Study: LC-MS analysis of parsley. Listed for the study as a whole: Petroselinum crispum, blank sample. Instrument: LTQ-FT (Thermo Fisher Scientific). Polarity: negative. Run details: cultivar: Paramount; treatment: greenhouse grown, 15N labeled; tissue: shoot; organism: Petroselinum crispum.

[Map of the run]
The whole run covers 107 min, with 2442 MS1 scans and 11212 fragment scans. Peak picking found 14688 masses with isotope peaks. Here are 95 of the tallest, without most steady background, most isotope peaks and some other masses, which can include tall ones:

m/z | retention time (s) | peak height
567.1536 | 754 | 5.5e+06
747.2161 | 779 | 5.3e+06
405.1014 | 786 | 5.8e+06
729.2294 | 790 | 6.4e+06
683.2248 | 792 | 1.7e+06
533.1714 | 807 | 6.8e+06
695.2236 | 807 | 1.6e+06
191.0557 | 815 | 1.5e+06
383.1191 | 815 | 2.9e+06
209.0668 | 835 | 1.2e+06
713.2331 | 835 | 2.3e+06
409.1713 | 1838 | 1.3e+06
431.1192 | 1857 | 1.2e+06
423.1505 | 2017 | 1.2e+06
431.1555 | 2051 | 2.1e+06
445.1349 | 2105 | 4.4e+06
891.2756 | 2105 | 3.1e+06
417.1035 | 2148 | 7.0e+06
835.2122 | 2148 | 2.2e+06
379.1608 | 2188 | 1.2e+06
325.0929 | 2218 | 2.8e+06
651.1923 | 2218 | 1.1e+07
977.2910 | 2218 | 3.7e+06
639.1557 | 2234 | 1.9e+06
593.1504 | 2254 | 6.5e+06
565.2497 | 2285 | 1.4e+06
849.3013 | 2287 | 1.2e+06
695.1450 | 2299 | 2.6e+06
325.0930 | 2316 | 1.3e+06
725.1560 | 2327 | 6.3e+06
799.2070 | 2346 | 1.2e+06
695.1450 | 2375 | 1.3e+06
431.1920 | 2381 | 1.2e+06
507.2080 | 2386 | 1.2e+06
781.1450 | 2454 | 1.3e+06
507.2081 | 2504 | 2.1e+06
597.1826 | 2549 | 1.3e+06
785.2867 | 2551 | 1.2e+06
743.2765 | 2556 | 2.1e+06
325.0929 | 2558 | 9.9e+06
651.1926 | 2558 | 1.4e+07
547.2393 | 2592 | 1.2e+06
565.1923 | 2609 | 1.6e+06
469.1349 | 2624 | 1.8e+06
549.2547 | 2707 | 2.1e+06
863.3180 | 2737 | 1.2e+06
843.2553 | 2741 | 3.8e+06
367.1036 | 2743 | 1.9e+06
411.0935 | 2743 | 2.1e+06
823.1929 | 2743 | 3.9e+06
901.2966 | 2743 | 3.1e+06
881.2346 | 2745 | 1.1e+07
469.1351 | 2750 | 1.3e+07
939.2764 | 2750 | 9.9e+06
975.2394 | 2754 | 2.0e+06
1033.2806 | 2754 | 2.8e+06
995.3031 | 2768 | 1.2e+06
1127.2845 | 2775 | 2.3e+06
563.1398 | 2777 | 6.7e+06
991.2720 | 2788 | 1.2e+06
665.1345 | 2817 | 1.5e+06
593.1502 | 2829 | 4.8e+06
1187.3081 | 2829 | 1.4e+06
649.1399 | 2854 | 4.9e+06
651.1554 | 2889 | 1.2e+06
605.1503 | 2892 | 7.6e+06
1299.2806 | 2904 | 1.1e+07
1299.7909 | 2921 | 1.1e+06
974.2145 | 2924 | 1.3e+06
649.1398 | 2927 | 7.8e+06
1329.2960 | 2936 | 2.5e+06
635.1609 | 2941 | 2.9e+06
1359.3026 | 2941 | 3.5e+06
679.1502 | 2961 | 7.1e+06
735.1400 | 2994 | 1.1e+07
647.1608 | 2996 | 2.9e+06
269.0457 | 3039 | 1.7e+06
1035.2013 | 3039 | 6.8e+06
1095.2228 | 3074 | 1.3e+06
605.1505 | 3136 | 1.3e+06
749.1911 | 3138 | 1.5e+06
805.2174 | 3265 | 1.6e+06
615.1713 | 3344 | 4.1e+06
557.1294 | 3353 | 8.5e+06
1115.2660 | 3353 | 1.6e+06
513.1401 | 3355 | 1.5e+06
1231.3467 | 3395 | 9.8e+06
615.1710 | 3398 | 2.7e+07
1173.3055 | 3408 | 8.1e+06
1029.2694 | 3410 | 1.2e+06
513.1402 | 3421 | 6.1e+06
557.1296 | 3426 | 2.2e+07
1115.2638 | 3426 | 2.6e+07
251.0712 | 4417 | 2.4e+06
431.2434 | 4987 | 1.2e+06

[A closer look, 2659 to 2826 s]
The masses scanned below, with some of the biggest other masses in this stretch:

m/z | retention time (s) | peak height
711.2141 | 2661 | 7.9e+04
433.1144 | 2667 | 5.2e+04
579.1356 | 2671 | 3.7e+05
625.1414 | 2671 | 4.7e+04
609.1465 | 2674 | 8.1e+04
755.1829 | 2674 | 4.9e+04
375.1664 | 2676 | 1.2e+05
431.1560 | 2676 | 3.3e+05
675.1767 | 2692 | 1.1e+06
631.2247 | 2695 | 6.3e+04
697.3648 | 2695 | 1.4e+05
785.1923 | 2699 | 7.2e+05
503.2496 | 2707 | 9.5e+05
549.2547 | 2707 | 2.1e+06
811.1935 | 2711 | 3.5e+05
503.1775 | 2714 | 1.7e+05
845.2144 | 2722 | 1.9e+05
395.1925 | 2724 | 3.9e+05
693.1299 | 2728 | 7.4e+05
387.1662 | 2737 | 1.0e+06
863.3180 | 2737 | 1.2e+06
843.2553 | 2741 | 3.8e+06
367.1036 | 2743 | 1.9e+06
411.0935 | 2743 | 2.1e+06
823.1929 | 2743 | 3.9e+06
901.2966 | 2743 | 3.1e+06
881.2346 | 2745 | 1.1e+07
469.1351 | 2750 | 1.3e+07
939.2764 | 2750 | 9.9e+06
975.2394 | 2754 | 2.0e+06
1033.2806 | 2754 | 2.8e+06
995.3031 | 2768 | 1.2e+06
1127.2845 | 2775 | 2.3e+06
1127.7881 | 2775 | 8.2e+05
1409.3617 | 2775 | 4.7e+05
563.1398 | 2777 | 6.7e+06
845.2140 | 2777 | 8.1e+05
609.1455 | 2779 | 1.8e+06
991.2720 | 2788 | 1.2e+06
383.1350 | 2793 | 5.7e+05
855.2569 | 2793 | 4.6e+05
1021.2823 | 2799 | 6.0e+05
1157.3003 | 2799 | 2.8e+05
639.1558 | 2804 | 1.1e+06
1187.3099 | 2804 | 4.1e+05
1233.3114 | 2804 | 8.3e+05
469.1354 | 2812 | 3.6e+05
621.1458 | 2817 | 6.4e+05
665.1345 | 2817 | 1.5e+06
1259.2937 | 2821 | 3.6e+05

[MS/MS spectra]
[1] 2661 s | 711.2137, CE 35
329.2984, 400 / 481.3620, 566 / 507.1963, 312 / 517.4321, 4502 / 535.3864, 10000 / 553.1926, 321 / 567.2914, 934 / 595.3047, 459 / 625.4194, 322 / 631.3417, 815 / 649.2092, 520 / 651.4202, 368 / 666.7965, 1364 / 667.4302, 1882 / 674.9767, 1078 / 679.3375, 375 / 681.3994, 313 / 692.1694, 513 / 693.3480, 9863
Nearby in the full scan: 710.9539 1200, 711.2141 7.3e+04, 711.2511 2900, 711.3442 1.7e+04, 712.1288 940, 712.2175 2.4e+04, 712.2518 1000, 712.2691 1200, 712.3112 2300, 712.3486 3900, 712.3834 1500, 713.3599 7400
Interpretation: Tentative composition C32H39O18-. Much of the strong signal is not assigned to this ion.

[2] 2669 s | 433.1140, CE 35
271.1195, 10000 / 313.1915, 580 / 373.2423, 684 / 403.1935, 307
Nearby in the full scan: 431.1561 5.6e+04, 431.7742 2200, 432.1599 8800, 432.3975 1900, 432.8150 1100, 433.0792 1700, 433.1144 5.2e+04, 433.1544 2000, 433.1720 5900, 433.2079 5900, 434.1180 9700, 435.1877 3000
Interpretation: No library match. Formula candidates: C21H21O10- 0.82; C22H25O5S2- 0.10. The first would be C21H22O10 as [M-H]-.

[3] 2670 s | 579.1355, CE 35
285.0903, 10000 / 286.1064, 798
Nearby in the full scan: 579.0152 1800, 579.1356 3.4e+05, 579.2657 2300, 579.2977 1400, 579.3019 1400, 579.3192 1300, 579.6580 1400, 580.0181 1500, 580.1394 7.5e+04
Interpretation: Tentative composition C26H27O15-. This scan alone may not settle the call.

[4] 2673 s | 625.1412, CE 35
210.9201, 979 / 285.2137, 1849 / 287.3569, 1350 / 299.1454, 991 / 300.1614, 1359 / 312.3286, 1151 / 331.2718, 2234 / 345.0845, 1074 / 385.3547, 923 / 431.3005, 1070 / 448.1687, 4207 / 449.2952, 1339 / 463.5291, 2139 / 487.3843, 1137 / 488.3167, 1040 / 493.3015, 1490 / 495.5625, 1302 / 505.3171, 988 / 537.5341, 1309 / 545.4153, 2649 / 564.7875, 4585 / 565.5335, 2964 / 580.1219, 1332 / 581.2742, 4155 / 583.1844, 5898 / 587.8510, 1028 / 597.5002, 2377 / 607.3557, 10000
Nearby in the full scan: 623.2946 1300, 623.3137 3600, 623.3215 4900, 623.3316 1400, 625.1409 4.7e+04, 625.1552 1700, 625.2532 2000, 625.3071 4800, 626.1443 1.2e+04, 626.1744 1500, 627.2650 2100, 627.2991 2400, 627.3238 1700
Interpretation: Tentative composition C27H29O17-. Much of the strong signal is not assigned to this ion.

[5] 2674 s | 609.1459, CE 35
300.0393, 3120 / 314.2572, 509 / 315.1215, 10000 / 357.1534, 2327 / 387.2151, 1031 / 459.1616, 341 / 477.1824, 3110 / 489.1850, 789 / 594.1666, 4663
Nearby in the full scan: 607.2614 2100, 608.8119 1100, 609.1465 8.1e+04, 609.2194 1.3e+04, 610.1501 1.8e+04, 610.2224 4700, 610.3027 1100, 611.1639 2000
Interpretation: Tentative composition C27H29O16-. This scan alone may not settle the call.

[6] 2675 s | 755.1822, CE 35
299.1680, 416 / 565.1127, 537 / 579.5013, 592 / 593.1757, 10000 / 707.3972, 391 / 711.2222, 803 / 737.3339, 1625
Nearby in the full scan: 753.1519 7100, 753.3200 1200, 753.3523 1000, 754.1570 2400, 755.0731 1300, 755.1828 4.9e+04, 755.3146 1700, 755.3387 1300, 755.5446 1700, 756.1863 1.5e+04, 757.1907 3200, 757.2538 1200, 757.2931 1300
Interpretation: Tentative composition C36H35O18-.

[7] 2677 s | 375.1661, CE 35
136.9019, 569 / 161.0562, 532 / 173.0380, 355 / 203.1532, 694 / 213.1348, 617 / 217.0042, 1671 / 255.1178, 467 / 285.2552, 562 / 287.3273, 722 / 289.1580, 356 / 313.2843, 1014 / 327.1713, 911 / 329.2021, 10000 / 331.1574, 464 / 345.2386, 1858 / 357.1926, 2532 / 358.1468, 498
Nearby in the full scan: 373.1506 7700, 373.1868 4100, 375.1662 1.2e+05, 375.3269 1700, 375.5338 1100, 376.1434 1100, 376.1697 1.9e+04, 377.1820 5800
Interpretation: Tentative composition C17H27O9-. Much of the strong signal is not assigned to this ion.

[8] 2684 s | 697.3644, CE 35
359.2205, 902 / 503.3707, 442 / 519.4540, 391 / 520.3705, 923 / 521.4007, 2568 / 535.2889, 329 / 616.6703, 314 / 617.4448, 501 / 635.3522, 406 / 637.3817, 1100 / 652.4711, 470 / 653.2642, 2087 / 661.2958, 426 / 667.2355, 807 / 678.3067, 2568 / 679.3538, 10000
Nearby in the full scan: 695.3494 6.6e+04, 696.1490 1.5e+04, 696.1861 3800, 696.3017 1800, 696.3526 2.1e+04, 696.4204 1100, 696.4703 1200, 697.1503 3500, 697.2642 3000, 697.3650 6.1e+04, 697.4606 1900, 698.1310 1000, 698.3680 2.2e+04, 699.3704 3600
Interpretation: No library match. Formula candidates: C37H53N4O7S- 0.13. Mass differences fit H2O to 679.3538.

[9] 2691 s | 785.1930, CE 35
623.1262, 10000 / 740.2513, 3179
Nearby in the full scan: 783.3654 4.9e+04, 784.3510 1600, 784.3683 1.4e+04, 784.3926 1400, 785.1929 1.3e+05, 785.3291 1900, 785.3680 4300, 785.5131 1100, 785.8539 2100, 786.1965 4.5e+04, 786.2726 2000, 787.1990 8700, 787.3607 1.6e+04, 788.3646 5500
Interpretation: Ion formula C37H37O19-; adduct and structure open. Likely class: Flavonoids.
Assigned peaks: m/z 623.1262 C27H27O17-

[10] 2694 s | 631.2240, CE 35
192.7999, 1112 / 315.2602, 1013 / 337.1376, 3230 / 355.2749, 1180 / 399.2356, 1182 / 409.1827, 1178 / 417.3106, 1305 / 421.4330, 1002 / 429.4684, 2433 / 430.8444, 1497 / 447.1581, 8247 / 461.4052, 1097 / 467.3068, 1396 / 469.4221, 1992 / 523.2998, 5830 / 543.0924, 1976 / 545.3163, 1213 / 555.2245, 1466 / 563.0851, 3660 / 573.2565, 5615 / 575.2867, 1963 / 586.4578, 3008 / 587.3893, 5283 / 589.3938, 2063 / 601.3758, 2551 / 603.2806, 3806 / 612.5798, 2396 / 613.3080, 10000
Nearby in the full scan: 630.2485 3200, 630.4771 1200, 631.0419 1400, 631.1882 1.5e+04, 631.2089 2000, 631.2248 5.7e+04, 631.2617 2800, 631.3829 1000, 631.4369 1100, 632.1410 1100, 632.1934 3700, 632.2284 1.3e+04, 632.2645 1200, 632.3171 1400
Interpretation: Tentative composition C28H39O16-. Much of the strong signal is not assigned to this ion.

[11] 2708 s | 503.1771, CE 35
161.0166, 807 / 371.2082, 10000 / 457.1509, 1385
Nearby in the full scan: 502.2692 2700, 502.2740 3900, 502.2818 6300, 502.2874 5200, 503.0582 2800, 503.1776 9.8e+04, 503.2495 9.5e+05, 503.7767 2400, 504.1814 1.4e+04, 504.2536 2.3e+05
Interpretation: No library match. No confident formula. The spectrum may be mixed.

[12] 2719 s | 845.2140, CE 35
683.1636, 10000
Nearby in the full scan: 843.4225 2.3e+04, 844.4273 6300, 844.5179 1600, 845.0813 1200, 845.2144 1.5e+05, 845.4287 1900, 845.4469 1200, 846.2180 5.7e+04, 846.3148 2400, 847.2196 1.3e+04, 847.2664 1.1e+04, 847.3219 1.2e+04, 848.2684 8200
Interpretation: Ion formula C39H41O21-; adduct and structure open.
Assigned peaks: m/z 683.1636 C33H31O16-

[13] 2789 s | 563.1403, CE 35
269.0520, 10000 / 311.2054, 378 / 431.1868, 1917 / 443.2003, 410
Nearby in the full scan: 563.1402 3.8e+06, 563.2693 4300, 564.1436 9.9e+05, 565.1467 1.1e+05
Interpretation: C26H27O14-; most likely C26H28O14 as [M-H]-. No structure assigned.
Assigned peaks: m/z 269.0520 C8H13O10-
Structure candidates for C26H28O14 [M-H]-, most likely first: 26% Apiin, O=c1cc(-c2ccc(O)cc2)oc2cc(OC3OC(CO)C(O)C(O)C3OC3OCC(O)(CO)C3O)cc(O)c12; 6% O=c1cc(-c2ccc(O)cc2)oc2cc(OC3OC(CO)C(OC4OCC(O)(CO)C4O)C(O)C3O)cc(O)c12; 5% O=c1cc(-c2ccc(OC3OC(CO)C(OC4OC(CO)C(O)C4O)C(O)C3O)cc2)oc2cc(O)cc(O)c12; 4% O=c1cc(-c2ccc(O)cc2)oc2cc(OC3OC(CO)C(O)C(O)C3OC3OCC(O)C(O)C3O)cc(O)c12; 3% lucidin 3-O-beta-primveroside, O=C1c2ccccc2C(=O)c2c1cc(OC1OC(COC3OCC(O)C(O)C3O)C(O)C(O)C1O)c(CO)c2O; 56% other

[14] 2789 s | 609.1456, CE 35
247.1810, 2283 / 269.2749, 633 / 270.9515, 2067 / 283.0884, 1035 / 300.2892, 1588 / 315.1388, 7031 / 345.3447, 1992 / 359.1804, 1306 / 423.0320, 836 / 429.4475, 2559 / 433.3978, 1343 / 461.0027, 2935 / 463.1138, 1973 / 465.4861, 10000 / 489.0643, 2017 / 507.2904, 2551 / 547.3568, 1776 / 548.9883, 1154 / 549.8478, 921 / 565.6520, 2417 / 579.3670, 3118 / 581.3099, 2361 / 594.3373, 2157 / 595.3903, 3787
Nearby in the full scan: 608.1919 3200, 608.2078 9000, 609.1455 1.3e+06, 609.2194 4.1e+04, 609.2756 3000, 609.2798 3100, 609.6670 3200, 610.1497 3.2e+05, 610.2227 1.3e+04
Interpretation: Comes out with scan 13, and together they fit one molecule, C26H28O14, as [M-H]- there and [M+HCOO]- here. The ion is then C27H29O16-.

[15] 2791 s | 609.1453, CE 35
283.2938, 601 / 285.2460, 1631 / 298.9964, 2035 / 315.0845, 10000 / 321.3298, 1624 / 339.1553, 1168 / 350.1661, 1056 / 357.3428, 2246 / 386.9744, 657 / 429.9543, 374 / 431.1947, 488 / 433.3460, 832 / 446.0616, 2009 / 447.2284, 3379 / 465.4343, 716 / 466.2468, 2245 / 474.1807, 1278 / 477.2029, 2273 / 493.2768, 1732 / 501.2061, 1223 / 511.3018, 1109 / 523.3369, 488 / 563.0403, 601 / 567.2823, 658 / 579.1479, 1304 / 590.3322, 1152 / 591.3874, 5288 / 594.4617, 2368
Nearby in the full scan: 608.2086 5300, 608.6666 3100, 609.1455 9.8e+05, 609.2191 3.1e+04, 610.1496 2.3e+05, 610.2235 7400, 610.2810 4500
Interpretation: Appears at about the same time as scan 13, and together they fit one molecule, C26H28O14, as [M-H]- there and [M+HCOO]- here. The ion is then C27H29O16-.

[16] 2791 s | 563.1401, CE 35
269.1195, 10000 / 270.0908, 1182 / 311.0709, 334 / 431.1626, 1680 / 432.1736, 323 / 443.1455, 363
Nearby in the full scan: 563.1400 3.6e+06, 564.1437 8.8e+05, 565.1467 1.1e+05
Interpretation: Tentative composition C26H27O14-. This scan alone may not settle the call.
Assigned peaks: m/z 269.1195 C17H17O3-; m/z 270.0908 C16H14O4-•
Structure candidates for C26H28O14 [M-H]-, most likely first: 19% Apiin, O=c1cc(-c2ccc(O)cc2)oc2cc(OC3OC(CO)C(O)C(O)C3OC3OCC(O)(CO)C3O)cc(O)c12; 81% other

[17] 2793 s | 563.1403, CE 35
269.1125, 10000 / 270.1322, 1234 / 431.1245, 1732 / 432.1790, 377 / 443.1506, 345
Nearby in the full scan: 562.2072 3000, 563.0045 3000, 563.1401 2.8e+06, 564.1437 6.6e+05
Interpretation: Tentative composition C26H27O14-. This scan alone may not settle the call. Much of the strong signal is not assigned to this ion.

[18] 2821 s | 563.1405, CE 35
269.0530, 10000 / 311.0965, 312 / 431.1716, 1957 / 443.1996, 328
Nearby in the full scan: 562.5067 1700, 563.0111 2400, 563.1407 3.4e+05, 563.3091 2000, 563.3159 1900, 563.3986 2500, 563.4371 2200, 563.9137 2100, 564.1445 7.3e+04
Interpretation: Tentative composition C26H27O14-. This scan alone may not settle the call.

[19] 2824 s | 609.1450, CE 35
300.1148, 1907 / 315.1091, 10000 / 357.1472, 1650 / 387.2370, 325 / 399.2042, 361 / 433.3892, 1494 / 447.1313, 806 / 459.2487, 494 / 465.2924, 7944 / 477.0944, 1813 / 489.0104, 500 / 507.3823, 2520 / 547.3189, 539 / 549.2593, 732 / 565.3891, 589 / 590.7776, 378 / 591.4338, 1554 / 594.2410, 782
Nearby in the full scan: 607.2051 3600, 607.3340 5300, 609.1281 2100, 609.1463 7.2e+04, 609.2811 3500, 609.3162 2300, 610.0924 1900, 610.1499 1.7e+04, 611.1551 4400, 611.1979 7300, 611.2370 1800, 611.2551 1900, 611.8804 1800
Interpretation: This mass peaks at the same time as that of scan 13, and the two masses fit one molecule, C26H28O14, as [M-H]- there and [M+HCOO]- here. That would make the ion C27H29O16-.

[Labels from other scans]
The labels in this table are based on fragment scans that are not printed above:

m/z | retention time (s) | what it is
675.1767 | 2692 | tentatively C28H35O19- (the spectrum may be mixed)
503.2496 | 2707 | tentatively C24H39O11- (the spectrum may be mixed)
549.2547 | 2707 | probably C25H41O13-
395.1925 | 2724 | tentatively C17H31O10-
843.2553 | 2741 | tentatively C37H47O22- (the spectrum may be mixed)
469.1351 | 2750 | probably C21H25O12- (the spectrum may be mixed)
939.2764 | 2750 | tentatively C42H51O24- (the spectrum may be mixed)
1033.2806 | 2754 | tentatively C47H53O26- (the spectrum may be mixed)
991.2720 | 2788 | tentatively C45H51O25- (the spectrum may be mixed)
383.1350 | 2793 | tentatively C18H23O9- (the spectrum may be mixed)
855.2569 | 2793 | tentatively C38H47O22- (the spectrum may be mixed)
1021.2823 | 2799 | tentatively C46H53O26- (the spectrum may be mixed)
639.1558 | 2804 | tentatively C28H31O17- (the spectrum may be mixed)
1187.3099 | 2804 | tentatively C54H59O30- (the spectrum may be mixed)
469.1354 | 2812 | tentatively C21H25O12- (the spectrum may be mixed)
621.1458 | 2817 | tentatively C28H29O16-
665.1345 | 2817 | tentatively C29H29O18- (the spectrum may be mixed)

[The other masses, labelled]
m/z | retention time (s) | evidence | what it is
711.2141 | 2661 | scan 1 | tentatively C32H39O18- (the spectrum may be mixed)
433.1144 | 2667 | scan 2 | unassigned
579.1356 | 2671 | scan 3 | tentatively C26H27O15-
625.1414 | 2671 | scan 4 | tentatively C27H29O17- (the spectrum may be mixed)
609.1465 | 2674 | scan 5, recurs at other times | tentatively C27H29O16- (perhaps background, or a peak's tail)
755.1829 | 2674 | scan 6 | tentatively C36H35O18-
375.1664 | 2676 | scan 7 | tentatively C17H27O9- (the spectrum may be mixed)
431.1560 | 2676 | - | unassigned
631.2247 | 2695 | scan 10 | tentatively C28H39O16- (the spectrum may be mixed)
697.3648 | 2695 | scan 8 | unassigned
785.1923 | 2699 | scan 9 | C37H37O19-
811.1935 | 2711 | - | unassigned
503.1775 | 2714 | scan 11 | unassigned
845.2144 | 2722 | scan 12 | C39H41O21-
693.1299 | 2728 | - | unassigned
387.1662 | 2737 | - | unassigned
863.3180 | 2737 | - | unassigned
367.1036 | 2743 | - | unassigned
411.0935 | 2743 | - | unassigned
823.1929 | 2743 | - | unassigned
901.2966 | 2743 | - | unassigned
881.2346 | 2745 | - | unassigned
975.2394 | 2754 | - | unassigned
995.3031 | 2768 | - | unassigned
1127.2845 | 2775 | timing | probably [2M-H]- of the molecule that gives 563.1398 (C26H28O14)
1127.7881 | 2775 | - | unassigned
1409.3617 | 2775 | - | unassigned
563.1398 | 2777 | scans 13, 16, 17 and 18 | probably C26H28O14 [M-H]-
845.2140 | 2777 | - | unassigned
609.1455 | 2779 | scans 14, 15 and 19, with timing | probably [M+HCOO]- of the molecule that gives 563.1398 (C26H28O14)
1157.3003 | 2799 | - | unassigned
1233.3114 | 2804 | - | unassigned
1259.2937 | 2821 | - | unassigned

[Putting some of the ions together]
- At 2777 s, 3 masses probably come from one molecule, C26H28O14: 563.1398 [M-H]-, 609.1455 [M+HCOO]- and 1127.2845 [2M-H]-.